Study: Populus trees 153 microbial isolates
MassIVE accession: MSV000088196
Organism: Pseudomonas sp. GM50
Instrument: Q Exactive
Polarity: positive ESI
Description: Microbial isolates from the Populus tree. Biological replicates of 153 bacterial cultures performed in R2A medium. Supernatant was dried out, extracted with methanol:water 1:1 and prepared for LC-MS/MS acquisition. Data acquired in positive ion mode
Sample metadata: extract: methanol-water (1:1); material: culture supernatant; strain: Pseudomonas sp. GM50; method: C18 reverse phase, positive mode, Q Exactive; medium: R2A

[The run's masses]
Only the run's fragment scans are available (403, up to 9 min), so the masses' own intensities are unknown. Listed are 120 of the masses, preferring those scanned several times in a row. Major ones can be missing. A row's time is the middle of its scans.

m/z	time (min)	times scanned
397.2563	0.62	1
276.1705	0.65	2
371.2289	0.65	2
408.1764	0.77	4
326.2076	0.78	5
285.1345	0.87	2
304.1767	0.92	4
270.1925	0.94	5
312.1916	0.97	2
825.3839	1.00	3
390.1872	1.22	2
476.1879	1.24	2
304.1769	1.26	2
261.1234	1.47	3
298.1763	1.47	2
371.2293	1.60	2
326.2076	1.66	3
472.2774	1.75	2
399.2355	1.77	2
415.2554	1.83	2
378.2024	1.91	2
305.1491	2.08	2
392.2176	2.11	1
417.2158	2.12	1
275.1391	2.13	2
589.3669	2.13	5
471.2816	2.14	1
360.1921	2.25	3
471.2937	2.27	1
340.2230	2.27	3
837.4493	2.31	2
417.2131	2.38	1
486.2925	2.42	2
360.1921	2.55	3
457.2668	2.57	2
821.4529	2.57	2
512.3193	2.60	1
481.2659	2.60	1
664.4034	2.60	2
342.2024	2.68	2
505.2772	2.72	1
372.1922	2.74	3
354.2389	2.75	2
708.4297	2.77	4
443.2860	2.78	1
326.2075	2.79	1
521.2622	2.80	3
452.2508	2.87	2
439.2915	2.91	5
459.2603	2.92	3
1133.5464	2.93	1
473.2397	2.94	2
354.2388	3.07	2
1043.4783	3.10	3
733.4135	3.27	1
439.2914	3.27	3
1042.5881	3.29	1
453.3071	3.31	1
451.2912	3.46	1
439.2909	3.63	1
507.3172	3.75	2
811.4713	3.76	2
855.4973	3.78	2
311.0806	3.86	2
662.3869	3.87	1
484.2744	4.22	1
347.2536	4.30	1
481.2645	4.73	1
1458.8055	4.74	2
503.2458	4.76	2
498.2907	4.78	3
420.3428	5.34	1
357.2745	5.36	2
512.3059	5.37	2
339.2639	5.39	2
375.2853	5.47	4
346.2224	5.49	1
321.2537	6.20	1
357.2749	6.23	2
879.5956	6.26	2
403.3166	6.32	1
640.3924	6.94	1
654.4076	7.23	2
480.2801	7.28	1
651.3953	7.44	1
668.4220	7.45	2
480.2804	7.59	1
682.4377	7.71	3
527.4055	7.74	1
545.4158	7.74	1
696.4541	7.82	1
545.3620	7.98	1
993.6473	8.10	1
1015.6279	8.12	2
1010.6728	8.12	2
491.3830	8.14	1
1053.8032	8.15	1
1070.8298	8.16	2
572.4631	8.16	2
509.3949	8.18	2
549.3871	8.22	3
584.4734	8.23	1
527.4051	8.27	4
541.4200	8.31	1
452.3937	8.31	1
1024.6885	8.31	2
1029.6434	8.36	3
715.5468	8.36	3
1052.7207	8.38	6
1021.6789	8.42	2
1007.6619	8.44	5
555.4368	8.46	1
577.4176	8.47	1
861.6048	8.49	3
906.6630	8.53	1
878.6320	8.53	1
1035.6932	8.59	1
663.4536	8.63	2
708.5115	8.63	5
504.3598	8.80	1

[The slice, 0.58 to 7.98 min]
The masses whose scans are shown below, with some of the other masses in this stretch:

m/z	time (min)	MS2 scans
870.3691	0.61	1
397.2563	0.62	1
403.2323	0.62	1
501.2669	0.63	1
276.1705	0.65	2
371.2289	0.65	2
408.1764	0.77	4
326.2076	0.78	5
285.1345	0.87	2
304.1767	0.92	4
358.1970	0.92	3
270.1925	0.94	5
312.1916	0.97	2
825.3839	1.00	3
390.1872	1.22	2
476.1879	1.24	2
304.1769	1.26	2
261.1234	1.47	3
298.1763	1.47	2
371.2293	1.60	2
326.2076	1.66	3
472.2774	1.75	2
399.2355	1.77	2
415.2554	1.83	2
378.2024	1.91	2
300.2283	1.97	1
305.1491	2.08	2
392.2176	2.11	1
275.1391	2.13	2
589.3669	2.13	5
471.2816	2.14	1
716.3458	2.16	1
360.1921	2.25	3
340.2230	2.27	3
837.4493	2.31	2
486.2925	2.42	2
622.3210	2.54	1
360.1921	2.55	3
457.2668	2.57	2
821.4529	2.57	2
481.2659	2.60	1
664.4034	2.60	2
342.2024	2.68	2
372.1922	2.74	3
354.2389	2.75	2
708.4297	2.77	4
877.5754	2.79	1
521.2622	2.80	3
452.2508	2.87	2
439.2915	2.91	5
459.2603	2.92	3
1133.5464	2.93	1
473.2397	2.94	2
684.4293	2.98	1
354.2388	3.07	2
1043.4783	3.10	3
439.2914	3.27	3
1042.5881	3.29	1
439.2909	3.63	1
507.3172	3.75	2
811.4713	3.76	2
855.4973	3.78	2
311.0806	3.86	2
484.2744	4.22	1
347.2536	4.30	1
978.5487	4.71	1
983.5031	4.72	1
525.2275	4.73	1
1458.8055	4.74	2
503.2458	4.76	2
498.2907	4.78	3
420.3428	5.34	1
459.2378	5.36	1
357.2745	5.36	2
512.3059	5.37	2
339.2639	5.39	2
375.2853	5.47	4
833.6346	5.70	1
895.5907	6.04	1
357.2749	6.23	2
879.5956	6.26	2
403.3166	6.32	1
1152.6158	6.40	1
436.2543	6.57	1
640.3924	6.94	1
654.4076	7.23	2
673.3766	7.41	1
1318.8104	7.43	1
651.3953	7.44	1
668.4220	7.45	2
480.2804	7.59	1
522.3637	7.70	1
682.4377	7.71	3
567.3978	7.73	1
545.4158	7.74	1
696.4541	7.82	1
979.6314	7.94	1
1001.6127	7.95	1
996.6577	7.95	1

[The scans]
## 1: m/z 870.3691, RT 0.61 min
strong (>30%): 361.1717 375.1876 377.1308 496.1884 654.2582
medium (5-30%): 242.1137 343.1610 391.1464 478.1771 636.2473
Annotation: Not annotated.

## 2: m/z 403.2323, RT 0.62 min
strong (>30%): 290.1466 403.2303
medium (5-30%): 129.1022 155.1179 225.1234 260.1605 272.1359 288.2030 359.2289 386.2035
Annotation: Small ions: 155.1179 C8H15N2O+, 129.1022 C6H13N2O+.

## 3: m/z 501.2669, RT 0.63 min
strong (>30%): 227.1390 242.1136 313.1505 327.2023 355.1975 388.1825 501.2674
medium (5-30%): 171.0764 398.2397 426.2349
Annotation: Precursor loses C2H5NO2 to 426.2349. Ion C21H37N6O8+, likely [M+H]+ of C21H36N6O8; structure open. Estimated probability 0.84.

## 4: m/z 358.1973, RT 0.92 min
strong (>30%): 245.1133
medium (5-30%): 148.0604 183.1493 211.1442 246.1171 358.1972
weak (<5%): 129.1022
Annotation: Tentatively Ile-Pro-Glu, CCC(C)C(N)C(=O)N1CCCC1C(=O)NC(CCC(=O)O)C(=O)O or a related isomer (C16H27N3O6, [M+H]+). Estimated probability 0.52.
Possible structures for C16H27N3O6 [M+H]+ (probability): Ile-Pro-Glu, CCC(C)C(N)C(=O)N1CCCC1C(=O)NC(CCC(=O)O)C(=O)O, p=0.16; Leu-Pro-Glu, CC(C)CC(N)C(=O)N1CCCC1C(=O)NC(CCC(=O)O)C(=O)O, p=0.10; something else, p=0.74

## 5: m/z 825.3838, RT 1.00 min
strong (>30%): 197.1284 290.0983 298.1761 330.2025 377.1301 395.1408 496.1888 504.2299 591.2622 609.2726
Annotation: Ion C32H57N8O17+, likely [M+H]+ of C32H56N8O17; structure open. Estimated probability 0.79.

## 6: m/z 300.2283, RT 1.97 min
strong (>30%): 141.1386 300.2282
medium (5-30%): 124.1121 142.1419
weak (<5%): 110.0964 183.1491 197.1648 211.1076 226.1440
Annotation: Ion C15H30N3O3+, likely [M+H]+ of C15H29N3O3; structure open. Estimated probability 0.90.

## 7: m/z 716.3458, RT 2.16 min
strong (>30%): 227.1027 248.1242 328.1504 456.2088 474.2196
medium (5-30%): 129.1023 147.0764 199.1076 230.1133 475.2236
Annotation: Ion formula probably C30H50N7O13+. Estimated probability 0.68.

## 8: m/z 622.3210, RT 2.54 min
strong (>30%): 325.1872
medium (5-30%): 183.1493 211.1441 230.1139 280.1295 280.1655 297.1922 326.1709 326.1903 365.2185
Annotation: Ion C28H44N7O9+, likely [M+H]+ of C28H43N7O9; structure open. Estimated probability 0.82.

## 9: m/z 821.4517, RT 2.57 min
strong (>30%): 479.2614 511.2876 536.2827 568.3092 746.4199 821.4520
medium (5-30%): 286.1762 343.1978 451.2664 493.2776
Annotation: Precursor loses C2H5NO2 to 746.4199.

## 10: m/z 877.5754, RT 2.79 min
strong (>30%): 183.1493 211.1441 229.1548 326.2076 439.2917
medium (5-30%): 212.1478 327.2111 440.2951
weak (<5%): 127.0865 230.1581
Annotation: Ion formula probably C44H77N8O10+. Estimated probability 0.87.

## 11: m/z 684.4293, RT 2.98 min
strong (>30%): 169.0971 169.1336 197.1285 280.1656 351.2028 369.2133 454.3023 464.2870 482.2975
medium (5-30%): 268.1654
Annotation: Small ions: 169.1336 C9H17N2O+, 169.0971 C8H13N2O2+.

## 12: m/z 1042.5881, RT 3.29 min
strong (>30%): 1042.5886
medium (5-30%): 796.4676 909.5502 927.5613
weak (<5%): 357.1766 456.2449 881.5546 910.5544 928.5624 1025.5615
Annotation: Precursor loses NH3 to 1025.5615. Ion C45H80N13O15+, likely [M+H]+ of C45H79N13O15; structure open. Estimated probability 0.71.

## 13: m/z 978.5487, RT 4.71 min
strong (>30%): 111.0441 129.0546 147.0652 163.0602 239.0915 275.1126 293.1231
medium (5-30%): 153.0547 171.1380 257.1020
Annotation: Ion C44H84NO22+, likely [2M+NH4]+ of C22H40O11; structure open. This ion alone may not settle the call. Estimated probability 0.90.

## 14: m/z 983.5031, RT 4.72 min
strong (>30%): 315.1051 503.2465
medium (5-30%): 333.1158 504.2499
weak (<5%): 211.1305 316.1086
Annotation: Comes out with scan 13, and together they fit one molecule, C22H40O11, as [2M+NH4]+ there and [2M+Na]+ here. The ion is then C44H80NaO22+.

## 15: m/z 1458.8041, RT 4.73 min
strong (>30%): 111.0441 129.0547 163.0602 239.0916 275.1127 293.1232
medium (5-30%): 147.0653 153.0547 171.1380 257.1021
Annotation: Small ions: 171.1380 C10H19O2+, 163.0602 C6H11O5+, 147.0653 C6H11O4+, 129.0547 C6H9O3+, 111.0441 C6H7O2+. Often a marker: 163.0602 (hexose oxonium); isomers are possible.

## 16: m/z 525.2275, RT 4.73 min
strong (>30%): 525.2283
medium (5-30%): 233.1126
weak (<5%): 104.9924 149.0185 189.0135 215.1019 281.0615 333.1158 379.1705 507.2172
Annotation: Precursor loses C6H10O4 to 379.1705.

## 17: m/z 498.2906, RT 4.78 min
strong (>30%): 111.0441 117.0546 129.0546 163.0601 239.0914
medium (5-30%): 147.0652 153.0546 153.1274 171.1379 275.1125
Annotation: Comes out with scan 13, and the two masses fit one molecule, C22H40O11, as [2M+NH4]+ there and [M+NH4]+ here. Tentatively CCCCCCCC(CC(=O)O)OC1OC(C)C(O)C(O)C1OC1OC(C)C(O)C(O)C1O or a related isomer (C22H40O11, [M+NH4]+). Estimated probability 0.51.
Possible structures for C22H40O11 [M+NH4]+ (probability): CCCCCCCC(CC(=O)O)OC1OC(C)C(O)C(O)C1OC1OC(C)C(O)C(O)C1O, p=0.27; something else, p=0.73

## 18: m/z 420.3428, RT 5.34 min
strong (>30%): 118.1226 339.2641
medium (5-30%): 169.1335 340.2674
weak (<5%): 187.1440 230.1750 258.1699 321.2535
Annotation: Small ions: 169.1335 C9H17N2O+, 118.1226 C6H16NO+. Candidate ion formulas, none certain: C21H46N3O5+, score 0.62.

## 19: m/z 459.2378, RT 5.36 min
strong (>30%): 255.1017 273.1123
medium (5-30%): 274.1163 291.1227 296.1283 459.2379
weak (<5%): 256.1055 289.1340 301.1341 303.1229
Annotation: Ion formula probably C26H35O7+. Estimated probability 0.51.

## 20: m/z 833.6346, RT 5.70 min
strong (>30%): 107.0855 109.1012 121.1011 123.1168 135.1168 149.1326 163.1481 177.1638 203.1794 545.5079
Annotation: Small ions: 163.1481 C12H19+, 149.1326 C11H17+, 135.1168 C10H15+, 123.1168 C9H15+, 109.1012 C8H13+.

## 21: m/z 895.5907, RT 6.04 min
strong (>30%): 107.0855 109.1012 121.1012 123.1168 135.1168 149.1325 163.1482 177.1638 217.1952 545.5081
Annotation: Small ions: 149.1325 C11H17+, 135.1168 C10H15+, 123.1168 C9H15+, 121.1012 C9H13+, 109.1012 C8H13+.

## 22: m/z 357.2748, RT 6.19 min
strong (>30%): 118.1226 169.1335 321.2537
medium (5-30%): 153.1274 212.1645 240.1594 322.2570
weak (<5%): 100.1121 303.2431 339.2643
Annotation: Precursor loses 2 H2O to 321.2537. Tentatively CCCCCCCC=CC(=O)NC(CO)C(=O)NC(CO)CC(C)C (C19H36N2O4, [M+H]+). Estimated probability 0.63. Class: Carboxylic acids and derivatives.
Possible structures for C19H36N2O4 [M+H]+ (probability): CCCCCCCC=CC(=O)NC(CO)C(=O)NC(CO)CC(C)C, p=0.63; something else, p=0.37

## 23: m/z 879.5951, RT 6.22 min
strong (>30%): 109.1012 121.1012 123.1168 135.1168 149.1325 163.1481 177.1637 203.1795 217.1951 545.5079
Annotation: Small ions: 163.1481 C12H19+, 149.1325 C11H17+, 135.1168 C10H15+, 123.1168 C9H15+, 109.1012 C8H13+.

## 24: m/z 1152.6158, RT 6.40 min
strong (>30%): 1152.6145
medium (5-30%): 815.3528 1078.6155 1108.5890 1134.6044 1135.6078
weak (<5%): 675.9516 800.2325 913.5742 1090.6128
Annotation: Precursor loses H2O to 1134.6044, C2H2O3 to 1078.6155.

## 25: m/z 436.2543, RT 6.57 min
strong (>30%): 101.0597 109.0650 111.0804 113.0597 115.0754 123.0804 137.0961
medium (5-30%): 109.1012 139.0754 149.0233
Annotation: Ion C20H38NO9+, likely [M+NH4]+ of C20H34O9; structure open. Estimated probability 0.88.

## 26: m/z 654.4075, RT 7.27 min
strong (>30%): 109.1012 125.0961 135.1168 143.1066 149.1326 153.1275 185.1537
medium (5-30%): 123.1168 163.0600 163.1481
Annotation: Ion C31H60NO13+, likely [M+NH4]+ of C31H56O13; structure open. A better scan would help confirm this. Estimated probability 0.76.

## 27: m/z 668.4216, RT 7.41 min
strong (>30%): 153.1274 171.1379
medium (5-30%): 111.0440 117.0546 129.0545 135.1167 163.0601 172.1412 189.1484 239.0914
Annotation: Tentatively Rha-Rha-C10-C10, CCCCCCCC(CC(=O)O)OC(=O)CC(CCCCCCC)OC1OC(C)C(O)C(O)C1OC1OC(C)C(O)C(O)C1O or a related isomer (C32H58O13, [M+NH4]+). Estimated probability 0.52.
Possible structures for C32H58O13 [M+NH4]+ (probability): Rha-Rha-C10-C10, CCCCCCCC(CC(=O)O)OC(=O)CC(CCCCCCC)OC1OC(C)C(O)C(O)C1OC1OC(C)C(O)C(O)C1O, p=0.35; CCCCCCCC(CC(=O)O)OC(=O)CC(CCCCCCC)OC1OC(C)C(O)C(OC2OC(C)C(O)C(O)C2O)C1O, p=0.09; something else, p=0.56

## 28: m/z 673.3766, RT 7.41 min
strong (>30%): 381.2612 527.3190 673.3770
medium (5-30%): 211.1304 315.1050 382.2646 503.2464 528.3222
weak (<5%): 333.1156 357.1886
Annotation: Appears at about the same time as scan 27, and the two masses fit one molecule, C32H58O13, as [M+NH4]+ there and [M+Na]+ here. Precursor loses C6H10O4 to 527.3190. Tentatively Rha-Rha-C10-C10, CCCCCCCC(CC(=O)O)OC(=O)CC(CCCCCCC)OC1OC(C)C(O)C(O)C1OC1OC(C)C(O)C(O)C1O or a related isomer (C32H58O13, [M+Na]+). Estimated probability 0.67. Class: Fatty Acyls.

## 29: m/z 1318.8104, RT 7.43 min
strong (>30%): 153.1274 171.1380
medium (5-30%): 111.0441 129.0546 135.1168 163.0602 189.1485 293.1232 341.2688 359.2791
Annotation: Appears at about the same time as scan 27, and the two masses fit one molecule, C32H58O13, as [M+NH4]+ there and [2M+NH4]+ here. So this ion is probably C64H120NO26+.

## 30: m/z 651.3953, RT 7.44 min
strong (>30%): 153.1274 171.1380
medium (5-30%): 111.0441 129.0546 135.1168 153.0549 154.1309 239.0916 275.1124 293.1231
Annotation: Appears at about the same time as scan 27, and the two masses fit one molecule, C32H58O13, as [M+NH4]+ there and [M+H]+ here. Tentatively Rha-Rha-C10-C10, CCCCCCCC(CC(=O)O)OC(=O)CC(CCCCCCC)OC1OC(C)C(O)C(O)C1OC1OC(C)C(O)C(O)C1O or a related isomer (C32H58O13, [M+H]+). Estimated probability 0.62.

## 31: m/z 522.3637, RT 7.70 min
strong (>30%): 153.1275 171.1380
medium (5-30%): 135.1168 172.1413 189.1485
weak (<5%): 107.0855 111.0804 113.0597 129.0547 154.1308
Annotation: Likely Rha-C10-C10, CCCCCCCC(CC(=O)O)OC(=O)CC(CCCCCCC)OC1OC(C)C(O)C(O)C1O or a close isomer (C26H48O9, [M+NH4]+). Estimated probability 0.74. Class: Fatty Acyls.

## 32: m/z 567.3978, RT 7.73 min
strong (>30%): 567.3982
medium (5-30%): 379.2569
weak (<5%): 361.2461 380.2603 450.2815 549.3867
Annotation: Ion formula probably C29H56N2NaO7+. Estimated probability 0.57.
Possible structures for C29H56N2O7 [M+Na]+ (probability): CC(C)CCCCC(O)CC(=O)OC(CCCCC(C)C)CC(=O)NC(CO)C(=O)NC(CO)CC(C)C (in silico), p=0.14; something else, p=0.86

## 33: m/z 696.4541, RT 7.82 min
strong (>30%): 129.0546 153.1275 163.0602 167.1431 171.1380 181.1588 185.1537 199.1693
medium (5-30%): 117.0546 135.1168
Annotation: Tentatively CCCCCCCCCC(CC(=O)OC(CCCCCCC)CC(=O)O)OC1OC(C)C(O)C(O)C1OC1OC(C)C(O)C(O)C1O or a related isomer (C34H62O13, [M+NH4]+). Estimated probability 0.52.

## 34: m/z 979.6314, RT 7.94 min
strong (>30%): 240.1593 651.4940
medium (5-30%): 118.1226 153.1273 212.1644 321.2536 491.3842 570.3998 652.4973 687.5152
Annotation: Ion C49H91N2O17+, likely [M+H]+ of C49H90N2O17; structure open. Estimated probability 0.85.

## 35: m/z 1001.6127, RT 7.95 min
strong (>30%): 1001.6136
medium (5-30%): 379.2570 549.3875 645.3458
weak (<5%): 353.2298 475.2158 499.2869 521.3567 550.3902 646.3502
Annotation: Elutes with scan 34, and the two masses fit one molecule, C49H90N2O17, as [M+H]+ there and [M+Na]+ here. So this ion is probably C49H90N2NaO17+.

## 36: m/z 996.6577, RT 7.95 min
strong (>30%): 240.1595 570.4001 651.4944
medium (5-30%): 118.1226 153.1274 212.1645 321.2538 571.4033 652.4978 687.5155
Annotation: Comes out with scan 34, and together they fit one molecule, C49H90N2O17, as [M+H]+ there and [M+NH4]+ here. That would make the ion C49H94N3O17+.

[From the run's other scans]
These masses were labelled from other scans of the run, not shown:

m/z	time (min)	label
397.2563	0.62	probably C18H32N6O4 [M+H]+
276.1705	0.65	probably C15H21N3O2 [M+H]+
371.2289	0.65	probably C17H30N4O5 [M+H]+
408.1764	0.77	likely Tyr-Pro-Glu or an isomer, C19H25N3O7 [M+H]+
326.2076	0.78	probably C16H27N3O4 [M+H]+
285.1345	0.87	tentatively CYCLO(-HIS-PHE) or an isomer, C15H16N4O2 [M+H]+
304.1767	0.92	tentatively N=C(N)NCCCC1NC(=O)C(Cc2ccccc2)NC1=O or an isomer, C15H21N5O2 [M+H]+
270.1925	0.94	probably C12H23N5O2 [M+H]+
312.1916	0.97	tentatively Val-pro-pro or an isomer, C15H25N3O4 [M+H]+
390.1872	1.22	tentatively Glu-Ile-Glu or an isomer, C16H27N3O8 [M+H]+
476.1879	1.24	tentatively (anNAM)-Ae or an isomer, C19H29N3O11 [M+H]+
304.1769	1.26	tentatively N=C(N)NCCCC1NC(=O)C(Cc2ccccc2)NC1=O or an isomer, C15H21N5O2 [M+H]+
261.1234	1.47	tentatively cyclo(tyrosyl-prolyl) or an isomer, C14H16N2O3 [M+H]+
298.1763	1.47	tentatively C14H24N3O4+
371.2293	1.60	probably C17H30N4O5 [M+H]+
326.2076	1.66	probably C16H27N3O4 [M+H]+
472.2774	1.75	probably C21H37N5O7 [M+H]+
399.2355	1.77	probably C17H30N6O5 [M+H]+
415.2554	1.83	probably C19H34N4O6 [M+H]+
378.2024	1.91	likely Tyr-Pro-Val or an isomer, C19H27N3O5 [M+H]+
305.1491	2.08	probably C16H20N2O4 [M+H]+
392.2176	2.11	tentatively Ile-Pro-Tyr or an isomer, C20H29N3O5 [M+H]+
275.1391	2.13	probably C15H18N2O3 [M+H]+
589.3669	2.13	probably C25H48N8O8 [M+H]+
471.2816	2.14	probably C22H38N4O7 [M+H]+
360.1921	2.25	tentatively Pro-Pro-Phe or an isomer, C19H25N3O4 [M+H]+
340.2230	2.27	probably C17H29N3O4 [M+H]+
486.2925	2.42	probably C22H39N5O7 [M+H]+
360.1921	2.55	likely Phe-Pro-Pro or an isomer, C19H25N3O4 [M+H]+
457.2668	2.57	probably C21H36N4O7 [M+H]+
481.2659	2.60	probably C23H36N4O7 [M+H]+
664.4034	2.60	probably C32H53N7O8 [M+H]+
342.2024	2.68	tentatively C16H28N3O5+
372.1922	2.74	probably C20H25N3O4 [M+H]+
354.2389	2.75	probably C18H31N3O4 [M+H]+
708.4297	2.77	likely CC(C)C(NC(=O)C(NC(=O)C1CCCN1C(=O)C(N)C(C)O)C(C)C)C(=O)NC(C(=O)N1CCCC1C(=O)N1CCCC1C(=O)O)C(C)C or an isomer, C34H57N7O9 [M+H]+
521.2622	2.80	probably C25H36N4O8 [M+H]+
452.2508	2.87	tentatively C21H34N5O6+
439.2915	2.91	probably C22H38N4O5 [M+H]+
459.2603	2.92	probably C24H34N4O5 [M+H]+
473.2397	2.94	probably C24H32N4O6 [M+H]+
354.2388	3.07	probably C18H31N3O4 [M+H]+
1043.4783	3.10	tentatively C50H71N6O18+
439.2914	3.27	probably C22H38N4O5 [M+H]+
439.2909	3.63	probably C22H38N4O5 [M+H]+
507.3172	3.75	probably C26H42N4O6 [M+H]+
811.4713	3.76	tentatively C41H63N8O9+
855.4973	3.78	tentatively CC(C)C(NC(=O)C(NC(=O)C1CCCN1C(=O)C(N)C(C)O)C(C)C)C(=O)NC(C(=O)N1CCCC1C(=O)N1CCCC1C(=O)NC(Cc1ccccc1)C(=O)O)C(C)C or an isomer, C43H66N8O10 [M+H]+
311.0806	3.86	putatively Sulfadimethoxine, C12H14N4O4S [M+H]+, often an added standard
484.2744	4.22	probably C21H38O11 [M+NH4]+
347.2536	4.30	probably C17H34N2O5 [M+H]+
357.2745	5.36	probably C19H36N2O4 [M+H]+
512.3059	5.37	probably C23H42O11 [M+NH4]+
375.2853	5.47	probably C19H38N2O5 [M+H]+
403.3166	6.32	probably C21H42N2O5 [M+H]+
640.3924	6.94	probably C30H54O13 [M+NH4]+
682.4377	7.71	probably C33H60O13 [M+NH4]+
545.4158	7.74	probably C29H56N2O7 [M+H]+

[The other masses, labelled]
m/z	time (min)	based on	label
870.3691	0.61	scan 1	unassigned
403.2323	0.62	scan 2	unassigned
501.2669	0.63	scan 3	probably C21H36N6O8 [M+H]+
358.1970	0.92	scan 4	tentatively Ile-Pro-Glu or an isomer, C16H27N3O6 [M+H]+
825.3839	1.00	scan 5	probably C32H56N8O17 [M+H]+
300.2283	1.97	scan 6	probably C15H29N3O3 [M+H]+
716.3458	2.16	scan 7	tentatively C30H50N7O13+
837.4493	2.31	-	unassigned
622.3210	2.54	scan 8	probably C28H43N7O9 [M+H]+
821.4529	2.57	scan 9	unassigned
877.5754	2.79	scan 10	tentatively C44H77N8O10+
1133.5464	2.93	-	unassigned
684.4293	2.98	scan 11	unassigned
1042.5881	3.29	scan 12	probably C45H79N13O15 [M+H]+
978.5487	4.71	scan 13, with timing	probably [2M+NH4]+ of the molecule that gives 498.2907 (C22H40O11)
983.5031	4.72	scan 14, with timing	probably [2M+Na]+ of the molecule that gives 498.2907 (C22H40O11)
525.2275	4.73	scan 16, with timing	probably [M+2Na-H]+ of the molecule that gives 498.2907 (C22H40O11)
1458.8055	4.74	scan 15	unassigned
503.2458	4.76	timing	probably [M+Na]+ of the molecule that gives 498.2907 (C22H40O11)
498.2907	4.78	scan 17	tentatively CCCCCCCC(CC(=O)O)OC1OC(C)C(O)C(O)C1OC1OC(C)C(O)C(O)C1O or an isomer, C22H40O11 [M+NH4]+
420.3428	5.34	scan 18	unassigned
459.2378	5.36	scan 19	tentatively C26H35O7+
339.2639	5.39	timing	probably [M+H-H2O]+ of the molecule that gives 357.2745 (C19H36N2O4)
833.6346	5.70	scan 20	unassigned
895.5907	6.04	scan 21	unassigned
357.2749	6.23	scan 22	tentatively CCCCCCCC=CC(=O)NC(CO)C(=O)NC(CO)CC(C)C, C19H36N2O4 [M+H]+
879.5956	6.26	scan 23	unassigned
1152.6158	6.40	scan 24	unassigned
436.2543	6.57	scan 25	probably C20H34O9 [M+NH4]+
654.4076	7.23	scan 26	probably C31H56O13 [M+NH4]+
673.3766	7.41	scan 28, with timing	probably [M+Na]+ of the molecule that gives 651.3953 (tentatively Rha-Rha-C10-C10 or an isomer)
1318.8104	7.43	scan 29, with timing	probably [2M+NH4]+ of the molecule that gives 651.3953 (tentatively Rha-Rha-C10-C10 or an isomer)
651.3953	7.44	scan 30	tentatively Rha-Rha-C10-C10 or an isomer, C32H58O13 [M+H]+
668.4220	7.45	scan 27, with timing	probably [M+NH4]+ of the molecule that gives 651.3953 (tentatively Rha-Rha-C10-C10 or an isomer)
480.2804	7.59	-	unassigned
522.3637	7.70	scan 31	likely Rha-C10-C10 or an isomer, C26H48O9 [M+NH4]+
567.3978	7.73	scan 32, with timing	probably [M+Na]+ of the molecule that gives 545.4158 (C29H56N2O7)
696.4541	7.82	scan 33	tentatively CCCCCCCCCC(CC(=O)OC(CCCCCCC)CC(=O)O)OC1OC(C)C(O)C(O)C1OC1OC(C)C(O)C(O)C1O or an isomer, C34H62O13 [M+NH4]+
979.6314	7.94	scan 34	probably C49H90N2O17 [M+H]+
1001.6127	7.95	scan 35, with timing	probably [M+Na]+ of the molecule that gives 979.6314 (C49H90N2O17)
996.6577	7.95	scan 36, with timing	probably [M+NH4]+ of the molecule that gives 979.6314 (C49H90N2O17)

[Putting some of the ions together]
- At 4.78 min, 5 masses probably come from one molecule, tentatively CCCCCCCC(CC(=O)O)OC1OC(C)C(O)C(O)C1OC1OC(C)C(O)C(O)C1O or an isomer (C22H40O11): 498.2907 [M+NH4]+, 503.2458 [M+Na]+, 525.2275 [M+2Na-H]+, 983.5031 [2M+Na]+ and 978.5487 [2M+NH4]+.
- At 5.36 min, 2 masses probably come from one molecule, C19H36N2O4: 357.2745 [M+H]+ and 339.2639 [M+H-H2O]+.
- At 7.44 min, 4 masses probably come from one molecule, tentatively Rha-Rha-C10-C10 or an isomer (C32H58O13): 651.3953 [M+H]+, 673.3766 [M+Na]+, 668.4220 [M+NH4]+ and 1318.8104 [2M+NH4]+.
- At 7.74 min, 2 masses probably come from one molecule, C29H56N2O7: 545.4158 [M+H]+ and 567.3978 [M+Na]+.
- At 7.94 min, 3 masses probably come from one molecule, C49H90N2O17: 979.6314 [M+H]+, 1001.6127 [M+Na]+ and 996.6577 [M+NH4]+.